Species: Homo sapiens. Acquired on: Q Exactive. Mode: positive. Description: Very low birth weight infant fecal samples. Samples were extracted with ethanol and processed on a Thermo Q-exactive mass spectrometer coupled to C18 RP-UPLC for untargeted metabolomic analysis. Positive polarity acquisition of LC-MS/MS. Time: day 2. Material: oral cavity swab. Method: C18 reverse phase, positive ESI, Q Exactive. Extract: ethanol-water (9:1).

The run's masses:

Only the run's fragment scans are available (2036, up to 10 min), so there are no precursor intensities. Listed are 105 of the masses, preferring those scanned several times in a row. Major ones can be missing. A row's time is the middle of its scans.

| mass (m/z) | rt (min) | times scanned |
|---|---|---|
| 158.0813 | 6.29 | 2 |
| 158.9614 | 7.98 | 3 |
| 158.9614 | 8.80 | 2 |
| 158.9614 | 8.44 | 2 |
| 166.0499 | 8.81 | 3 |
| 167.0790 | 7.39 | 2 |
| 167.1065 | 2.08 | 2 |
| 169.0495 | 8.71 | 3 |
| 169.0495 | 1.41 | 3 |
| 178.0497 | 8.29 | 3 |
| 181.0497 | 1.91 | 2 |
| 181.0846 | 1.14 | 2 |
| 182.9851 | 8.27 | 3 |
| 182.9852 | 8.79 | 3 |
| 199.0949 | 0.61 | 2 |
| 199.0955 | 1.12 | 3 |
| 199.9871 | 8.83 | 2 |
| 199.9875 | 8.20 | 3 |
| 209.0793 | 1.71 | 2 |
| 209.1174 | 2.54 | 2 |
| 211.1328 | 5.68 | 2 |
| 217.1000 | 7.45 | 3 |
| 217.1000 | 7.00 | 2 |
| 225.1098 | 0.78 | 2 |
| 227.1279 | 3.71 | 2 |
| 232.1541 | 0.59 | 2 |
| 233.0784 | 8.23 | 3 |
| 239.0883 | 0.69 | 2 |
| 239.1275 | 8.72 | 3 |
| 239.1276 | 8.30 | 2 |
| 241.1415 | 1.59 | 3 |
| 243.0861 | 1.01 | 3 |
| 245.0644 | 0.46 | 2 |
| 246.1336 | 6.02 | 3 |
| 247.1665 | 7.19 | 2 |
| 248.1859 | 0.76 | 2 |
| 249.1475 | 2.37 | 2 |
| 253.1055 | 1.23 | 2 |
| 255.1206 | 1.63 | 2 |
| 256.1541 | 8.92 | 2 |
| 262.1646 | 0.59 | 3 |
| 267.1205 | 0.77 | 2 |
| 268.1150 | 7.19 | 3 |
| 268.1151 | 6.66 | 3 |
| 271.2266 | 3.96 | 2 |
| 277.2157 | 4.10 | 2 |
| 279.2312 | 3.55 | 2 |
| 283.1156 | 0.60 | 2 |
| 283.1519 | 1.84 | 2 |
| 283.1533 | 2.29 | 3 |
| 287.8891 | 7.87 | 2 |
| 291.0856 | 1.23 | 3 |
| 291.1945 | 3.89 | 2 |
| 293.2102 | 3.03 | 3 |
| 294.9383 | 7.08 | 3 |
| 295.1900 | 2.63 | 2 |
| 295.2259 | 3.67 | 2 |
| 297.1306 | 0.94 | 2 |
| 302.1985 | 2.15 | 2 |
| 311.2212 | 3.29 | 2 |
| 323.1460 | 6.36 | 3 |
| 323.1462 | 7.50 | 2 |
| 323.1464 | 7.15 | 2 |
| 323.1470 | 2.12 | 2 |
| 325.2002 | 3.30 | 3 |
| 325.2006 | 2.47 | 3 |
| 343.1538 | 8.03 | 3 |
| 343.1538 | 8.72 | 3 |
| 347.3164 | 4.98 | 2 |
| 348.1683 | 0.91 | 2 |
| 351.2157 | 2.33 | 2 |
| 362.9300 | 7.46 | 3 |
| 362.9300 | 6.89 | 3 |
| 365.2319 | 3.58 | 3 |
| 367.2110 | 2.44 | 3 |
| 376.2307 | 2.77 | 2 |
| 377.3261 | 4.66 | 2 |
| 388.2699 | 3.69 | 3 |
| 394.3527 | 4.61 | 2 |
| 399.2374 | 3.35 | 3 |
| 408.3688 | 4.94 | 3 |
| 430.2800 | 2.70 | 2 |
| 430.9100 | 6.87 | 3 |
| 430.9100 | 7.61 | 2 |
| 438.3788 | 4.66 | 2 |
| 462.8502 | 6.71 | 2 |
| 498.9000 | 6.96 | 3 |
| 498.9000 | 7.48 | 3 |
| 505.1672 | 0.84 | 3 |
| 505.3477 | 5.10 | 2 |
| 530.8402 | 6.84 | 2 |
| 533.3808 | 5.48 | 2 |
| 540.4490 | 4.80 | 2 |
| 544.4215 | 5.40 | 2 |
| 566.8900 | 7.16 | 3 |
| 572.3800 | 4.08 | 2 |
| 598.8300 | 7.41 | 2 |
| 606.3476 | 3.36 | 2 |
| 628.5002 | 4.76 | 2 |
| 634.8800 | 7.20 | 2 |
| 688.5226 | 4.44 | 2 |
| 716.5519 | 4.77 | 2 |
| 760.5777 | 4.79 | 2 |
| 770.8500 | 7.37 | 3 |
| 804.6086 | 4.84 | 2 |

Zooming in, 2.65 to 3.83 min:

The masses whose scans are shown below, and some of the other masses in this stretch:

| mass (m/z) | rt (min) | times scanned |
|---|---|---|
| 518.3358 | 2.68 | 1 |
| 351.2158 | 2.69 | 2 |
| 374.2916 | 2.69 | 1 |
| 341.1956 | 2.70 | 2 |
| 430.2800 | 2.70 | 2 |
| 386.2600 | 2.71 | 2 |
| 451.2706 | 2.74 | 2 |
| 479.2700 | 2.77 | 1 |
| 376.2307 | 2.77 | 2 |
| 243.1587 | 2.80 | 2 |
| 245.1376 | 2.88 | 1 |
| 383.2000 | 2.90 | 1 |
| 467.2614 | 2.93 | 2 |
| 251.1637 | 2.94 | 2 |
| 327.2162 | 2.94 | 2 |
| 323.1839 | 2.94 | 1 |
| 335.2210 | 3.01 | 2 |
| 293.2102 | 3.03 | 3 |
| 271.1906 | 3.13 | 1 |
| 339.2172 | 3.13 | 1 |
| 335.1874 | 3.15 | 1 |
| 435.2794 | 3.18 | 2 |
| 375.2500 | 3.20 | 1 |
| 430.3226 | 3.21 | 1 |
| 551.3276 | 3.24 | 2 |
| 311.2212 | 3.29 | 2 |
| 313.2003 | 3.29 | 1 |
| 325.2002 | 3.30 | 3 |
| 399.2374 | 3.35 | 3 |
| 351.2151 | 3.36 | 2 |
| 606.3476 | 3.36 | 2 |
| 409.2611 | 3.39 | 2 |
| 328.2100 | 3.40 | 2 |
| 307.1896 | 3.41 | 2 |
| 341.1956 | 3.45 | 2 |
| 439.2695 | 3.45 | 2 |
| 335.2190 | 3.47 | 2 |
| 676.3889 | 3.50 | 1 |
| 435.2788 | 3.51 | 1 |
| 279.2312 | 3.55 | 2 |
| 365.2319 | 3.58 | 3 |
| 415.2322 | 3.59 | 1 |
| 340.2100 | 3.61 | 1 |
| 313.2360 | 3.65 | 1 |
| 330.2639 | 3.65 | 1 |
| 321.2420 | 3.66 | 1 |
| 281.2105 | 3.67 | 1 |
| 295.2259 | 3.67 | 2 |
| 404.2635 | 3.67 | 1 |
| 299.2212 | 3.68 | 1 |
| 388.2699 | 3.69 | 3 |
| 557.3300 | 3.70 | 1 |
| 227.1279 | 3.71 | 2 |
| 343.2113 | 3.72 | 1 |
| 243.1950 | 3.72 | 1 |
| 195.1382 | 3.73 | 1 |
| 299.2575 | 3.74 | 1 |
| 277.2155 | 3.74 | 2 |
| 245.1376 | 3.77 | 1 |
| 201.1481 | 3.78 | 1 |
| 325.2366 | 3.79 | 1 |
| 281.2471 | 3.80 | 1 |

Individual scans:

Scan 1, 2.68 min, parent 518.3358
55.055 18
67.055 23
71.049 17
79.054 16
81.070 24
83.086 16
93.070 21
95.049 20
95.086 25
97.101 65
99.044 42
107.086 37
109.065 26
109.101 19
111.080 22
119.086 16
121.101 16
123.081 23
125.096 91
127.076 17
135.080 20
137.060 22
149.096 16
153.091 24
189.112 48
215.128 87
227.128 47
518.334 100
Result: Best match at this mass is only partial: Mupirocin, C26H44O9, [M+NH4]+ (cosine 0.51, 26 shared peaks). No formula scored well. Fragments with one fitting formula: 149.096 C10H13O+, 119.086 C9H11+, 109.101 C8H13+, 107.086 C8H11+, 97.101 C7H13+, 95.086 C7H11+, 93.070 C7H9+, 83.086 C6H11+, 81.070 C6H9+, 79.054 C6H7+, 71.049 C4H7O+, 67.055 C5H7+, 55.055 C4H7+.

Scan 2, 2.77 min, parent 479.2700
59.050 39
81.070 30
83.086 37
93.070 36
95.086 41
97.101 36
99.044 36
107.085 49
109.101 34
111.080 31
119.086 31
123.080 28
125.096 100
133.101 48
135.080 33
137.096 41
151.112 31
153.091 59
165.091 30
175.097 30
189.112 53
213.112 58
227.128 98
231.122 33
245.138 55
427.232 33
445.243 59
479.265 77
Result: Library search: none. No formula scored well. Fragments with one fitting formula: 119.086 C9H11+, 109.101 C8H13+, 107.085 C8H11+, 97.101 C7H13+, 95.086 C7H11+, 93.070 C7H9+, 83.086 C6H11+, 81.070 C6H9+, 59.050 C3H7O+.

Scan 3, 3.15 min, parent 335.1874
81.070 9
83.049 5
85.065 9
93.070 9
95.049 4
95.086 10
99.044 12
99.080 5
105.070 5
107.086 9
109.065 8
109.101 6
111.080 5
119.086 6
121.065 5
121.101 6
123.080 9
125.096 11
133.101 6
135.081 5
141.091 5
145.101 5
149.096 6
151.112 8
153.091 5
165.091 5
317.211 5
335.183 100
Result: Ion formula probably C19H27O5+. This scan alone may not settle the call. Estimated probability 0.52.
Peak formulas, by exact mass: 81.070 = C6H9+ | 83.049 = C5H7O+ | 85.065 = C5H9O+ | 93.070 = C7H9+ | 95.049 = C6H7O+ | 95.086 = C7H11+ | 99.044 = C5H7O2+ | 99.080 = C6H11O+ | 105.070 = C8H9+ | 107.086 = C8H11+ | 109.065 = C7H9O+ | 109.101 = C8H13+ | 111.080 = C7H11O+ | 119.086 = C9H11+ | 121.065 = C8H9O+ | 141.091 = C8H13O2+ | 145.101 = C11H13+ | 149.096 = C10H13O+ | 151.112 = C10H15O+ | 153.091 = C9H13O2+ | 165.091 = C10H13O2+ | 335.183 = precursor

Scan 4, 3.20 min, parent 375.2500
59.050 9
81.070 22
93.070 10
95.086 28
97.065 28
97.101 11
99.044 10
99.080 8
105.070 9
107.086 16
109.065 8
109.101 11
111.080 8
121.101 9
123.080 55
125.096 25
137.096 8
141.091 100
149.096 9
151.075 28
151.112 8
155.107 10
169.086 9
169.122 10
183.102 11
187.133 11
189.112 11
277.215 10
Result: Ion formula probably C23H35O4+. This scan alone may not settle the call. Estimated probability 0.74.
Peak formulas, by exact mass: 59.050 = C3H7O+ | 81.070 = C6H9+ | 93.070 = C7H9+ | 95.086 = C7H11+ | 97.065 = C6H9O+ | 97.101 = C7H13+ | 99.044 = C5H7O2+ | 99.080 = C6H11O+ | 105.070 = C8H9+ | 107.086 = C8H11+ | 109.065 = C7H9O+ | 109.101 = C8H13+ | 111.080 = C7H11O+ | 137.096 = C9H13O+ | 141.091 = C8H13O2+ | 149.096 = C10H13O+ | 151.075 = C9H11O2+ | 151.112 = C10H15O+ | 155.107 = C9H15O2+ | 169.086 = C9H13O3+ | 169.122 = C10H17O2+ | 183.102 = C10H15O3+ | 187.133 = C10H19O3+ | 189.112 = C9H17O4+ | 277.215 = C18H29O2+ loss of C5H6O2

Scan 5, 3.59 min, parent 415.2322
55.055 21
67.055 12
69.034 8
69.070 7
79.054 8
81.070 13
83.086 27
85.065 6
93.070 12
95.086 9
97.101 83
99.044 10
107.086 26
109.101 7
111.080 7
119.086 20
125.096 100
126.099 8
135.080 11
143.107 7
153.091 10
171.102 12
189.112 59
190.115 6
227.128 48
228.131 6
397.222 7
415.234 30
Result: Composition C21H35O8+; not identified further. Estimated probability 0.94.
Peak formulas, by exact mass: 55.055 = C4H7+ | 67.055 = C5H7+ | 69.034 = C4H5O+ | 69.070 = C5H9+ | 79.054 = C6H7+ | 81.070 = C6H9+ | 83.086 = C6H11+ | 85.065 = C5H9O+ | 93.070 = C7H9+ | 95.086 = C7H11+ | 97.101 = C7H13+ | 99.044 = C5H7O2+ | 107.086 = C8H11+ | 109.101 = C8H13+ | 111.080 = C7H11O+ | 119.086 = C9H11+ | 143.107 = C8H15O2+ | 153.091 = C9H13O2+ | 171.102 = C9H15O3+ | 189.112 = C9H17O4+ | 227.128 = C12H19O4+ | 397.222 = C21H33O7+ loss of H2O | 415.234 = precursor

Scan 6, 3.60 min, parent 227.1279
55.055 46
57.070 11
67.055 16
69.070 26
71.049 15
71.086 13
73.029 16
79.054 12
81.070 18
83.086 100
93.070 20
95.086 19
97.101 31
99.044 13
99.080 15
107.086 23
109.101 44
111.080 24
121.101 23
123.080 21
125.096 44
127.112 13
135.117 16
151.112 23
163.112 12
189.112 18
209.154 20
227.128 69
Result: Composition C12H19O4+; not identified further. May be an in-source fragment. Estimated probability 1.00.
Peak formulas, by exact mass: 55.055 = C4H7+ | 57.070 = C4H9+ | 67.055 = C5H7+ | 69.070 = C5H9+ | 71.049 = C4H7O+ | 71.086 = C5H11+ | 73.029 = C3H5O2+ | 79.054 = C6H7+ | 81.070 = C6H9+ | 83.086 = C6H11+ | 93.070 = C7H9+ | 95.086 = C7H11+ | 97.101 = C7H13+ | 99.044 = C5H7O2+ | 99.080 = C6H11O+ | 107.086 = C8H11+ | 109.101 = C8H13+ | 111.080 = C7H11O+ | 127.112 = C8H15O+ | 135.117 = C10H15+ loss of C2H4O4 | 151.112 = C10H15O+ loss of C2H4O3 | 163.112 = C11H15O+ loss of CH2O2 + H2O | 189.112 = C9H17O4+ loss of C3H2 | 227.128 = precursor

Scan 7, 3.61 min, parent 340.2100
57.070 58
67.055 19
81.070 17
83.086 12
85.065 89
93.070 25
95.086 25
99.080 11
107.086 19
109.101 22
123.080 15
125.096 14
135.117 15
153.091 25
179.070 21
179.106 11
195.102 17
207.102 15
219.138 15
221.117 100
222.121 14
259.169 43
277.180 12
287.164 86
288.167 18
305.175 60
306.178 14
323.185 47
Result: Ion C18H30NO5+, likely [M+NH4]+ of C18H26O5; structure open. Estimated probability 0.98.
Peak formulas, by exact mass: 57.070 = C4H9+ | 67.055 = C5H7+ | 81.070 = C6H9+ | 83.086 = C6H11+ | 85.065 = C5H9O+ | 93.070 = C7H9+ | 95.086 = C7H11+ | 99.080 = C6H11O+ | 107.086 = C8H11+ | 109.101 = C8H13+ | 135.117 = C10H15+ | 153.091 = C9H13O2+ | 179.070 = C10H11O3+ | 179.106 = C11H15O2+ | 195.102 = C11H15O3+ | 207.102 = C12H15O3+ | 219.138 = C14H19O2+ | 221.117 = C13H17O3+ | 259.169 = C17H23O2+ | 277.180 = C17H25O3+ loss of CH5NO2 | 287.164 = C18H23O3+ loss of 2 H2O + NH3 | 305.175 = C18H25O4+ loss of H2O + NH3 | 323.185 = C18H27O5+ loss of NH3

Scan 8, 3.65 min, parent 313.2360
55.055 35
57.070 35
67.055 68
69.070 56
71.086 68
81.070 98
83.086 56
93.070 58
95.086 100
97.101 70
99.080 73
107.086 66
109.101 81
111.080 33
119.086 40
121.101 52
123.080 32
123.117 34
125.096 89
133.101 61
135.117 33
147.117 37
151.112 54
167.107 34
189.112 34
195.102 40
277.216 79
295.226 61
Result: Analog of FA 18:3;O; mass difference +18.0106, +H2O. 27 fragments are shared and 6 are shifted. That gives C18H33O4+. Most simply water added: a hydrated form, or a less dehydrated ion of the same compound, position undetermined. Treat the relationship as a lead only.
Peak formulas, by exact mass: 55.055 = C4H7+ | 57.070 = C4H9+ | 67.055 = C5H7+ | 69.070 = C5H9+ | 71.086 = C5H11+ | 81.070 = C6H9+ | 83.086 = C6H11+ | 93.070 = C7H9+ | 95.086 = C7H11+ | 97.101 = C7H13+ | 99.080 = C6H11O+ | 107.086 = C8H11+ | 109.101 = C8H13+ | 111.080 = C7H11O+ | 119.086 = C9H11+ | 123.117 = C9H15+ | 135.117 = C10H15+ | 147.117 = C11H15+ | 151.112 = C10H15O+ | 277.216 = C18H29O2+ loss of 2 H2O | 295.226 = C18H31O3+ loss of H2O

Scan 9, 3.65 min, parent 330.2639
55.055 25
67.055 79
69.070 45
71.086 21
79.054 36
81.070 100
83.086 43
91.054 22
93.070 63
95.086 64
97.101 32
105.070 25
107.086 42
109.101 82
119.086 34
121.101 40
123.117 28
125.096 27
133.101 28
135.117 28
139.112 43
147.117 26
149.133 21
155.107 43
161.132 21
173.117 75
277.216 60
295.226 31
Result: Ion C18H36NO4+, likely [M+NH4]+ of C18H32O4; structure open. Estimated probability 0.99.
Peak formulas, by exact mass: 55.055 = C4H7+ | 67.055 = C5H7+ | 69.070 = C5H9+ | 71.086 = C5H11+ | 79.054 = C6H7+ | 81.070 = C6H9+ | 83.086 = C6H11+ | 91.054 = C7H7+ | 93.070 = C7H9+ | 95.086 = C7H11+ | 97.101 = C7H13+ | 105.070 = C8H9+ | 107.086 = C8H11+ | 109.101 = C8H13+ | 119.086 = C9H11+ | 123.117 = C9H15+ | 135.117 = C10H15+ | 139.112 = C9H15O+ | 147.117 = C11H15+ | 149.133 = C11H17+ | 155.107 = C9H15O2+ | 161.132 = C12H17+ | 173.117 = C9H17O3+ | 277.216 = C18H29O2+ loss of 2 H2O + NH3 | 295.226 = C18H31O3+ loss of H2O + NH3

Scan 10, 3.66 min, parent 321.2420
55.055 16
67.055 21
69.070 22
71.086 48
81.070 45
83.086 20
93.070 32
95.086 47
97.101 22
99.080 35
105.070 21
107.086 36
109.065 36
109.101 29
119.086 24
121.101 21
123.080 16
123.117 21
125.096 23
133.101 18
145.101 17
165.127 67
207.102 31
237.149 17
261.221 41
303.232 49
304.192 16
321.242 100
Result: Composition C20H33O3+; not identified further. Estimated probability 1.00.
Peak formulas, by exact mass: 55.055 = C4H7+ | 67.055 = C5H7+ | 69.070 = C5H9+ | 71.086 = C5H11+ | 81.070 = C6H9+ | 83.086 = C6H11+ | 93.070 = C7H9+ | 95.086 = C7H11+ | 97.101 = C7H13+ | 99.080 = C6H11O+ | 105.070 = C8H9+ | 107.086 = C8H11+ | 109.065 = C7H9O+ | 109.101 = C8H13+ | 119.086 = C9H11+ | 123.117 = C9H15+ | 145.101 = C11H13+ | 165.127 = C11H17O+ | 207.102 = C12H15O3+ | 237.149 = C14H21O3+ loss of C6H12 | 261.221 = C18H29O+ loss of C2H4O2 | 303.232 = C20H31O2+ loss of H2O | 321.242 = precursor

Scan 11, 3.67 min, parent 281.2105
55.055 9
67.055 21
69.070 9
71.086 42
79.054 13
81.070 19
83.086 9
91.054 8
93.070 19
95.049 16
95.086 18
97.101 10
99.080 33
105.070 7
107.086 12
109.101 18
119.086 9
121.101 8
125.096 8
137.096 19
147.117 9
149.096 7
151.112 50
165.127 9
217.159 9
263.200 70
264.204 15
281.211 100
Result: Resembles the [M+H]+ spectrum of FA 18:3;O (m/z 295.2268); the precursor differs by -CH2. (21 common, 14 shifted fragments) Formula C17H28O3, [M+H]+. Most simply one CH2 fewer (demethylated form or lower homolog), position undetermined. Treat the relationship as a lead only.
Peak formulas, by exact mass: 55.055 = C4H7+ | 67.055 = C5H7+ | 69.070 = C5H9+ | 71.086 = C5H11+ | 79.054 = C6H7+ | 81.070 = C6H9+ | 83.086 = C6H11+ | 91.054 = C7H7+ | 93.070 = C7H9+ | 95.049 = C6H7O+ | 95.086 = C7H11+ | 97.101 = C7H13+ | 99.080 = C6H11O+ | 105.070 = C8H9+ | 107.086 = C8H11+ | 109.101 = C8H13+ | 119.086 = C9H11+ | 137.096 = C9H13O+ | 147.117 = C11H15+ | 149.096 = C10H13O+ | 151.112 = C10H15O+ | 165.127 = C11H17O+ | 263.200 = C17H27O2+ loss of H2O | 281.211 = precursor

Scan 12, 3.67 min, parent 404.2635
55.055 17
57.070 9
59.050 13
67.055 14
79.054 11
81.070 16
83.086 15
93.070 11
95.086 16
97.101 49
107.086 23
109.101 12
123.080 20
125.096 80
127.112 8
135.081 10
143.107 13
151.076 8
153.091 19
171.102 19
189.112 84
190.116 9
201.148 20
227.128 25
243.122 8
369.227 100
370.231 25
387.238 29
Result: Ion C20H38NO7+, likely [M+NH4]+ of C20H34O7; structure open. Estimated probability 0.96.
Peak formulas, by exact mass: 55.055 = C4H7+ | 57.070 = C4H9+ | 59.050 = C3H7O+ | 67.055 = C5H7+ | 79.054 = C6H7+ | 81.070 = C6H9+ | 83.086 = C6H11+ | 93.070 = C7H9+ | 95.086 = C7H11+ | 97.101 = C7H13+ | 107.086 = C8H11+ | 109.101 = C8H13+ | 127.112 = C8H15O+ | 143.107 = C8H15O2+ | 151.076 = C9H11O2+ | 153.091 = C9H13O2+ | 171.102 = C9H15O3+ | 189.112 = C9H17O4+ | 201.148 = C11H21O3+ | 227.128 = C12H19O4+ | 243.122 = C12H19O5+ | 369.227 = C20H33O6+ loss of H2O + NH3 | 387.238 = C20H35O7+ loss of NH3

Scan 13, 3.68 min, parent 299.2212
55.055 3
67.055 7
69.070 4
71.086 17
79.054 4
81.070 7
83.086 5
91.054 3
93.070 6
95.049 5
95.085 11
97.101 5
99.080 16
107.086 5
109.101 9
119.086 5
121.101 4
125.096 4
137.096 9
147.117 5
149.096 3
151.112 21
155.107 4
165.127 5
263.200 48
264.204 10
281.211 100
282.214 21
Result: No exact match. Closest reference: FA 18:2;O ([M+H]+ 297.2424), shifted by +1.9793 (+O -CH2). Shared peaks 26, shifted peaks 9. Likely C17H30O4, observed as [M+H]+. The formula is firmer than the structure.
Peak formulas, by exact mass: 55.055 = C4H7+ | 67.055 = C5H7+ | 69.070 = C5H9+ | 71.086 = C5H11+ | 79.054 = C6H7+ | 81.070 = C6H9+ | 83.086 = C6H11+ | 91.054 = C7H7+ | 93.070 = C7H9+ | 95.049 = C6H7O+ | 95.085 = C7H11+ | 97.101 = C7H13+ | 99.080 = C6H11O+ | 107.086 = C8H11+ | 109.101 = C8H13+ | 119.086 = C9H11+ | 137.096 = C9H13O+ | 147.117 = C11H15+ | 149.096 = C10H13O+ | 151.112 = C10H15O+ | 155.107 = C9H15O2+ | 165.127 = C11H17O+ | 263.200 = C17H27O2+ loss of 2 H2O | 281.211 = C17H29O3+ loss of H2O

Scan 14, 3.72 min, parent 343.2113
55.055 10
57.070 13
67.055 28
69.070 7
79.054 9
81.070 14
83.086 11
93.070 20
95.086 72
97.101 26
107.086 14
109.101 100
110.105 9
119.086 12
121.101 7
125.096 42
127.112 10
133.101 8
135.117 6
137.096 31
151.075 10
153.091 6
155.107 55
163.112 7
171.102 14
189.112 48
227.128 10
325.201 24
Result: Composition C18H31O6+; not identified further. Estimated probability 0.96.
Peak formulas, by exact mass: 55.055 = C4H7+ | 57.070 = C4H9+ | 67.055 = C5H7+ | 69.070 = C5H9+ | 79.054 = C6H7+ | 81.070 = C6H9+ | 83.086 = C6H11+ | 93.070 = C7H9+ | 95.086 = C7H11+ | 97.101 = C7H13+ | 107.086 = C8H11+ | 109.101 = C8H13+ | 119.086 = C9H11+ | 127.112 = C8H15O+ | 135.117 = C10H15+ | 137.096 = C9H13O+ | 151.075 = C9H11O2+ | 153.091 = C9H13O2+ | 155.107 = C9H15O2+ | 163.112 = C11H15O+ | 171.102 = C9H15O3+ | 189.112 = C9H17O4+ | 227.128 = C12H19O4+ | 325.201 = C18H29O5+ loss of H2O

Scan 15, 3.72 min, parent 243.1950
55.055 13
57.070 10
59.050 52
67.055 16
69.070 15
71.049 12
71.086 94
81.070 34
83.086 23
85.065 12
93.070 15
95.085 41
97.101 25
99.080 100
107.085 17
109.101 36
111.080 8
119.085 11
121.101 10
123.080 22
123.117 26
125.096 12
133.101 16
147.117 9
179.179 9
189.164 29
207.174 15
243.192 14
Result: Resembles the [M+H]+ spectrum of FA 18:2;O (m/z 297.2424); the precursor differs by -C4H6. (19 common, 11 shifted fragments) Likely C14H26O3, observed as [M+H]+. The formula is firmer than the structure.
Peak formulas, by exact mass: 55.055 = C4H7+ | 57.070 = C4H9+ | 67.055 = C5H7+ | 69.070 = C5H9+ | 71.049 = C4H7O+ | 71.086 = C5H11+ | 81.070 = C6H9+ | 83.086 = C6H11+ | 93.070 = C7H9+ | 95.085 = C7H11+ | 97.101 = C7H13+ | 99.080 = C6H11O+ | 107.085 = C8H11+ | 109.101 = C8H13+ | 111.080 = C7H11O+ | 119.085 = C9H11+ | 123.117 = C9H15+ | 147.117 = C11H15+ | 179.179 = C13H23+ loss of CH2O2 + H2O | 189.164 = C14H21+ loss of 3 H2O | 207.174 = C14H23O+ loss of 2 H2O

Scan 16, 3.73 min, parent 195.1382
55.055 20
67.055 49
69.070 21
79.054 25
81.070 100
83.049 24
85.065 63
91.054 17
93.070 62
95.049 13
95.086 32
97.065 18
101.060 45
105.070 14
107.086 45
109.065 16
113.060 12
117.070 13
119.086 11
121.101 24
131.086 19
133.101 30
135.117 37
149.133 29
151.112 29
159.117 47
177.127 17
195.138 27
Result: Composition C12H19O2+; not identified further. Estimated probability 1.00.
Peak formulas, by exact mass: 55.055 = C4H7+ | 67.055 = C5H7+ | 69.070 = C5H9+ | 79.054 = C6H7+ | 81.070 = C6H9+ | 83.049 = C5H7O+ | 85.065 = C5H9O+ | 91.054 = C7H7+ | 93.070 = C7H9+ | 95.049 = C6H7O+ | 95.086 = C7H11+ | 97.065 = C6H9O+ loss of C6H10O | 101.060 = C5H9O2+ loss of C7H10 | 105.070 = C8H9+ loss of C4H10O2 | 107.086 = C8H11+ loss of C4H8O2 | 109.065 = C7H9O+ loss of C5H10O | 113.060 = C6H9O2+ loss of C6H10 | 117.070 = C9H9+ | 119.086 = C9H11+ loss of C3H8O2 | 131.086 = C10H11+ | 135.117 = C10H15+ loss of C2H4O2 | 149.133 = C11H17+ loss of CH2O2 | 151.112 = C10H15O+ loss of C2H4O | 159.117 = C12H15+ loss of 2 H2O | 177.127 = C12H17O+ loss of H2O | 195.138 = precursor

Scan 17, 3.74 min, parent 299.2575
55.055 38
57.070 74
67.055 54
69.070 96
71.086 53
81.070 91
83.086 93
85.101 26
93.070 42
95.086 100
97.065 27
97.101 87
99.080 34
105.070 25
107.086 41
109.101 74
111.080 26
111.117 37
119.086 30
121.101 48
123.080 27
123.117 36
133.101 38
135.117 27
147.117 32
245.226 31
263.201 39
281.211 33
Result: Composition C18H35O3+; not identified further. Estimated probability 1.00.
Peak formulas, by exact mass: 55.055 = C4H7+ | 57.070 = C4H9+ | 67.055 = C5H7+ | 69.070 = C5H9+ | 71.086 = C5H11+ | 81.070 = C6H9+ | 83.086 = C6H11+ | 85.101 = C6H13+ | 93.070 = C7H9+ | 95.086 = C7H11+ | 97.065 = C6H9O+ | 97.101 = C7H13+ | 99.080 = C6H11O+ | 105.070 = C8H9+ | 107.086 = C8H11+ | 109.101 = C8H13+ | 111.080 = C7H11O+ | 111.117 = C8H15+ | 119.086 = C9H11+ | 123.117 = C9H15+ | 135.117 = C10H15+ | 147.117 = C11H15+ | 245.226 = C18H29+ loss of 3 H2O

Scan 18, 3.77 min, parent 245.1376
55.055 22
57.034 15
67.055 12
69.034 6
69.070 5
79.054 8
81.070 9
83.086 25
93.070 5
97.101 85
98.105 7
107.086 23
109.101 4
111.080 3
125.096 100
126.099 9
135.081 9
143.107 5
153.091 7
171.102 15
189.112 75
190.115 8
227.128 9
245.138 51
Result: Composition C12H21O5+; not identified further. Estimated probability 1.00.
Peak formulas, by exact mass: 55.055 = C4H7+ | 57.034 = C3H5O+ | 67.055 = C5H7+ | 69.034 = C4H5O+ | 69.070 = C5H9+ | 79.054 = C6H7+ | 81.070 = C6H9+ | 83.086 = C6H11+ | 93.070 = C7H9+ | 97.101 = C7H13+ | 107.086 = C8H11+ | 109.101 = C8H13+ | 143.107 = C8H15O2+ | 153.091 = C9H13O2+ loss of C3H8O3 | 171.102 = C9H15O3+ loss of C3H6O2 | 189.112 = C9H17O4+ loss of C3H4O | 227.128 = C12H19O4+ loss of H2O | 245.138 = precursor

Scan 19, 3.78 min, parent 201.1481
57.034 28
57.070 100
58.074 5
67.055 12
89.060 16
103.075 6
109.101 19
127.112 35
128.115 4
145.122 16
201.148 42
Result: Composition C11H21O3+; not identified further. Estimated probability 1.00.
Peak formulas, by exact mass: 57.034 = C3H5O+ | 57.070 = C4H9+ | 67.055 = C5H7+ | 103.075 = C5H11O2+ loss of C6H10O | 109.101 = C8H13+ loss of C3H8O3 | 127.112 = C8H15O+ loss of C3H6O2 | 145.122 = C8H17O2+ loss of C3H4O | 201.148 = precursor

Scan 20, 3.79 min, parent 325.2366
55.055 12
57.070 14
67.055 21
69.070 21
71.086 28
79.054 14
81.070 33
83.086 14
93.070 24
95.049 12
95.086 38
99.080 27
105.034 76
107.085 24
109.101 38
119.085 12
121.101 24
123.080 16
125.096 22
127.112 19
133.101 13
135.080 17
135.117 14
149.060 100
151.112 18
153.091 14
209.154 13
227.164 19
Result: Ion C19H33O4+, likely [M+H]+ of C19H32O4; structure open. Estimated probability 0.98.
Peak formulas, by exact mass: 55.055 = C4H7+ | 57.070 = C4H9+ | 67.055 = C5H7+ | 69.070 = C5H9+ | 71.086 = C5H11+ | 79.054 = C6H7+ | 81.070 = C6H9+ | 83.086 = C6H11+ | 93.070 = C7H9+ | 95.049 = C6H7O+ | 95.086 = C7H11+ | 99.080 = C6H11O+ | 105.034 = C7H5O+ | 107.085 = C8H11+ | 109.101 = C8H13+ | 119.085 = C9H11+ | 127.112 = C8H15O+ | 135.117 = C10H15+ | 149.060 = C9H9O2+ | 151.112 = C10H15O+ | 153.091 = C9H13O2+ | 209.154 = C13H21O2+ | 227.164 = C13H23O3+ loss of C6H10O

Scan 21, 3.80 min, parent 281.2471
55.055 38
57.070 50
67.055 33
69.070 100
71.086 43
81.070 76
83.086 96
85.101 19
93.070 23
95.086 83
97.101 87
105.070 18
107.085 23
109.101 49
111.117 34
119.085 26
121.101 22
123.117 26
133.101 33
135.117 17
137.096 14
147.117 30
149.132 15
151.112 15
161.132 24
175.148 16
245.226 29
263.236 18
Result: Composition C18H33O2+; not identified further. Estimated probability 1.00. Class: Fatty Acyls.
Peak formulas, by exact mass: 55.055 = C4H7+ | 57.070 = C4H9+ | 67.055 = C5H7+ | 69.070 = C5H9+ | 71.086 = C5H11+ | 81.070 = C6H9+ | 83.086 = C6H11+ | 85.101 = C6H13+ | 93.070 = C7H9+ | 95.086 = C7H11+ | 97.101 = C7H13+ | 105.070 = C8H9+ | 107.085 = C8H11+ | 109.101 = C8H13+ | 111.117 = C8H15+ | 119.085 = C9H11+ | 123.117 = C9H15+ | 135.117 = C10H15+ | 137.096 = C9H13O+ | 147.117 = C11H15+ | 149.132 = C11H17+ | 151.112 = C10H15O+ | 245.226 = C18H29+ loss of 2 H2O | 263.236 = C18H31O+ loss of H2O

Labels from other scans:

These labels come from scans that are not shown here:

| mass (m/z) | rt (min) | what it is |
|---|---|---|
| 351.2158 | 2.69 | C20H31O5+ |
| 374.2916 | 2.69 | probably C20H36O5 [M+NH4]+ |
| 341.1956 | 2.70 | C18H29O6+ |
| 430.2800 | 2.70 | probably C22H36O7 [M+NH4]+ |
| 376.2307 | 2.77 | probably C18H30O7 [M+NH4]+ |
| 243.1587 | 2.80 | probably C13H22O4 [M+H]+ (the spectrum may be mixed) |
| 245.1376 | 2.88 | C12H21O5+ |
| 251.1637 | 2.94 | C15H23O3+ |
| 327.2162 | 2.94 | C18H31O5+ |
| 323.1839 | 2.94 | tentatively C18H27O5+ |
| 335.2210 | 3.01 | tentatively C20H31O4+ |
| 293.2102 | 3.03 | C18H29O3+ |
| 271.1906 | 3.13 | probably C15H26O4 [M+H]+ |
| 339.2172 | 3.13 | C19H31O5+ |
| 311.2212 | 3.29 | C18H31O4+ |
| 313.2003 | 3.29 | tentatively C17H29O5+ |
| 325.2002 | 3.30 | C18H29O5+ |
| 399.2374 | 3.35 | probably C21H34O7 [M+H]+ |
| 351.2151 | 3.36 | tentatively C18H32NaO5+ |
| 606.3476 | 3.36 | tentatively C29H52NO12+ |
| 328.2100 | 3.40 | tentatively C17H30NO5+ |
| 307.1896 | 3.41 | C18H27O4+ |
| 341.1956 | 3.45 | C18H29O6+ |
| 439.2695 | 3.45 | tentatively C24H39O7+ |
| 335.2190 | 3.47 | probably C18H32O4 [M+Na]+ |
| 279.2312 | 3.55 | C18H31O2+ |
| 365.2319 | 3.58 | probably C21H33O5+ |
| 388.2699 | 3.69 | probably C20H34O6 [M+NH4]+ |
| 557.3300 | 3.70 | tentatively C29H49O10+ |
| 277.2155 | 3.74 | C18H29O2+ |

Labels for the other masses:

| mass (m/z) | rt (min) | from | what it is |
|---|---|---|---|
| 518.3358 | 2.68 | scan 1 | unlabelled |
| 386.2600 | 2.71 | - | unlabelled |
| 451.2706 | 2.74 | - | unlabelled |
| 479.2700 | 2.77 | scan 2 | unlabelled |
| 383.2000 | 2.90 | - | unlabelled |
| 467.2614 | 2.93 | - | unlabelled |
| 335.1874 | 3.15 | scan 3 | tentatively C19H27O5+ |
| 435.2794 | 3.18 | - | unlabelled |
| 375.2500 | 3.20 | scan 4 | tentatively C23H35O4+ |
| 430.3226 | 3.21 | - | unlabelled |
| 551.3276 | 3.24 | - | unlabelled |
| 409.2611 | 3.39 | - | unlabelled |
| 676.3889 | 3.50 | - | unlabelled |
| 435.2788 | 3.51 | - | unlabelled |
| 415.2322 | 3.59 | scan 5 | C21H35O8+ |
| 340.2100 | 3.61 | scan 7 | probably C18H26O5 [M+NH4]+ |
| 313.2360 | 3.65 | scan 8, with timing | probably [M+H]+ of the molecule that gives 330.2639 (C18H32O4) |
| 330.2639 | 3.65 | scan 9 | probably C18H32O4 [M+NH4]+ |
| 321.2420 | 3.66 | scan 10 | C20H33O3+ |
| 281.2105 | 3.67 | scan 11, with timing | probably [M+H-H2O]+ of the molecule that gives 299.2212 (C17H30O4) |
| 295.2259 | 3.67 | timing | probably [M+H-H2O]+ of the molecule that gives 330.2639 (C18H32O4) |
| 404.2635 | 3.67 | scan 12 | probably C20H34O7 [M+NH4]+ |
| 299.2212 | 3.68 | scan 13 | probably C17H30O4 [M+H]+ |
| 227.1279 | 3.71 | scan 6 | C12H19O4+ |
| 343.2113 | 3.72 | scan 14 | C18H31O6+ |
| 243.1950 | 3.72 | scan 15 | probably C14H26O3 [M+H]+ |
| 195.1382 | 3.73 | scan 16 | C12H19O2+ |
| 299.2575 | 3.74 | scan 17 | C18H35O3+ |
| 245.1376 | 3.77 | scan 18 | C12H21O5+ |
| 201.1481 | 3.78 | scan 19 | C11H21O3+ |
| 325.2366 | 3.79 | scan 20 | probably C19H32O4 [M+H]+ |
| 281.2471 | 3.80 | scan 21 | C18H33O2+ |

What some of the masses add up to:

- At 3.65 min, 3 masses probably come from one molecule, C18H32O4: 330.2639 [M+NH4]+, 313.2360 [M+H]+ and 295.2259 [M+H-H2O]+.
- At 3.68 min, 2 masses probably come from one molecule, C17H30O4: 299.2212 [M+H]+ and 281.2105 [M+H-H2O]+.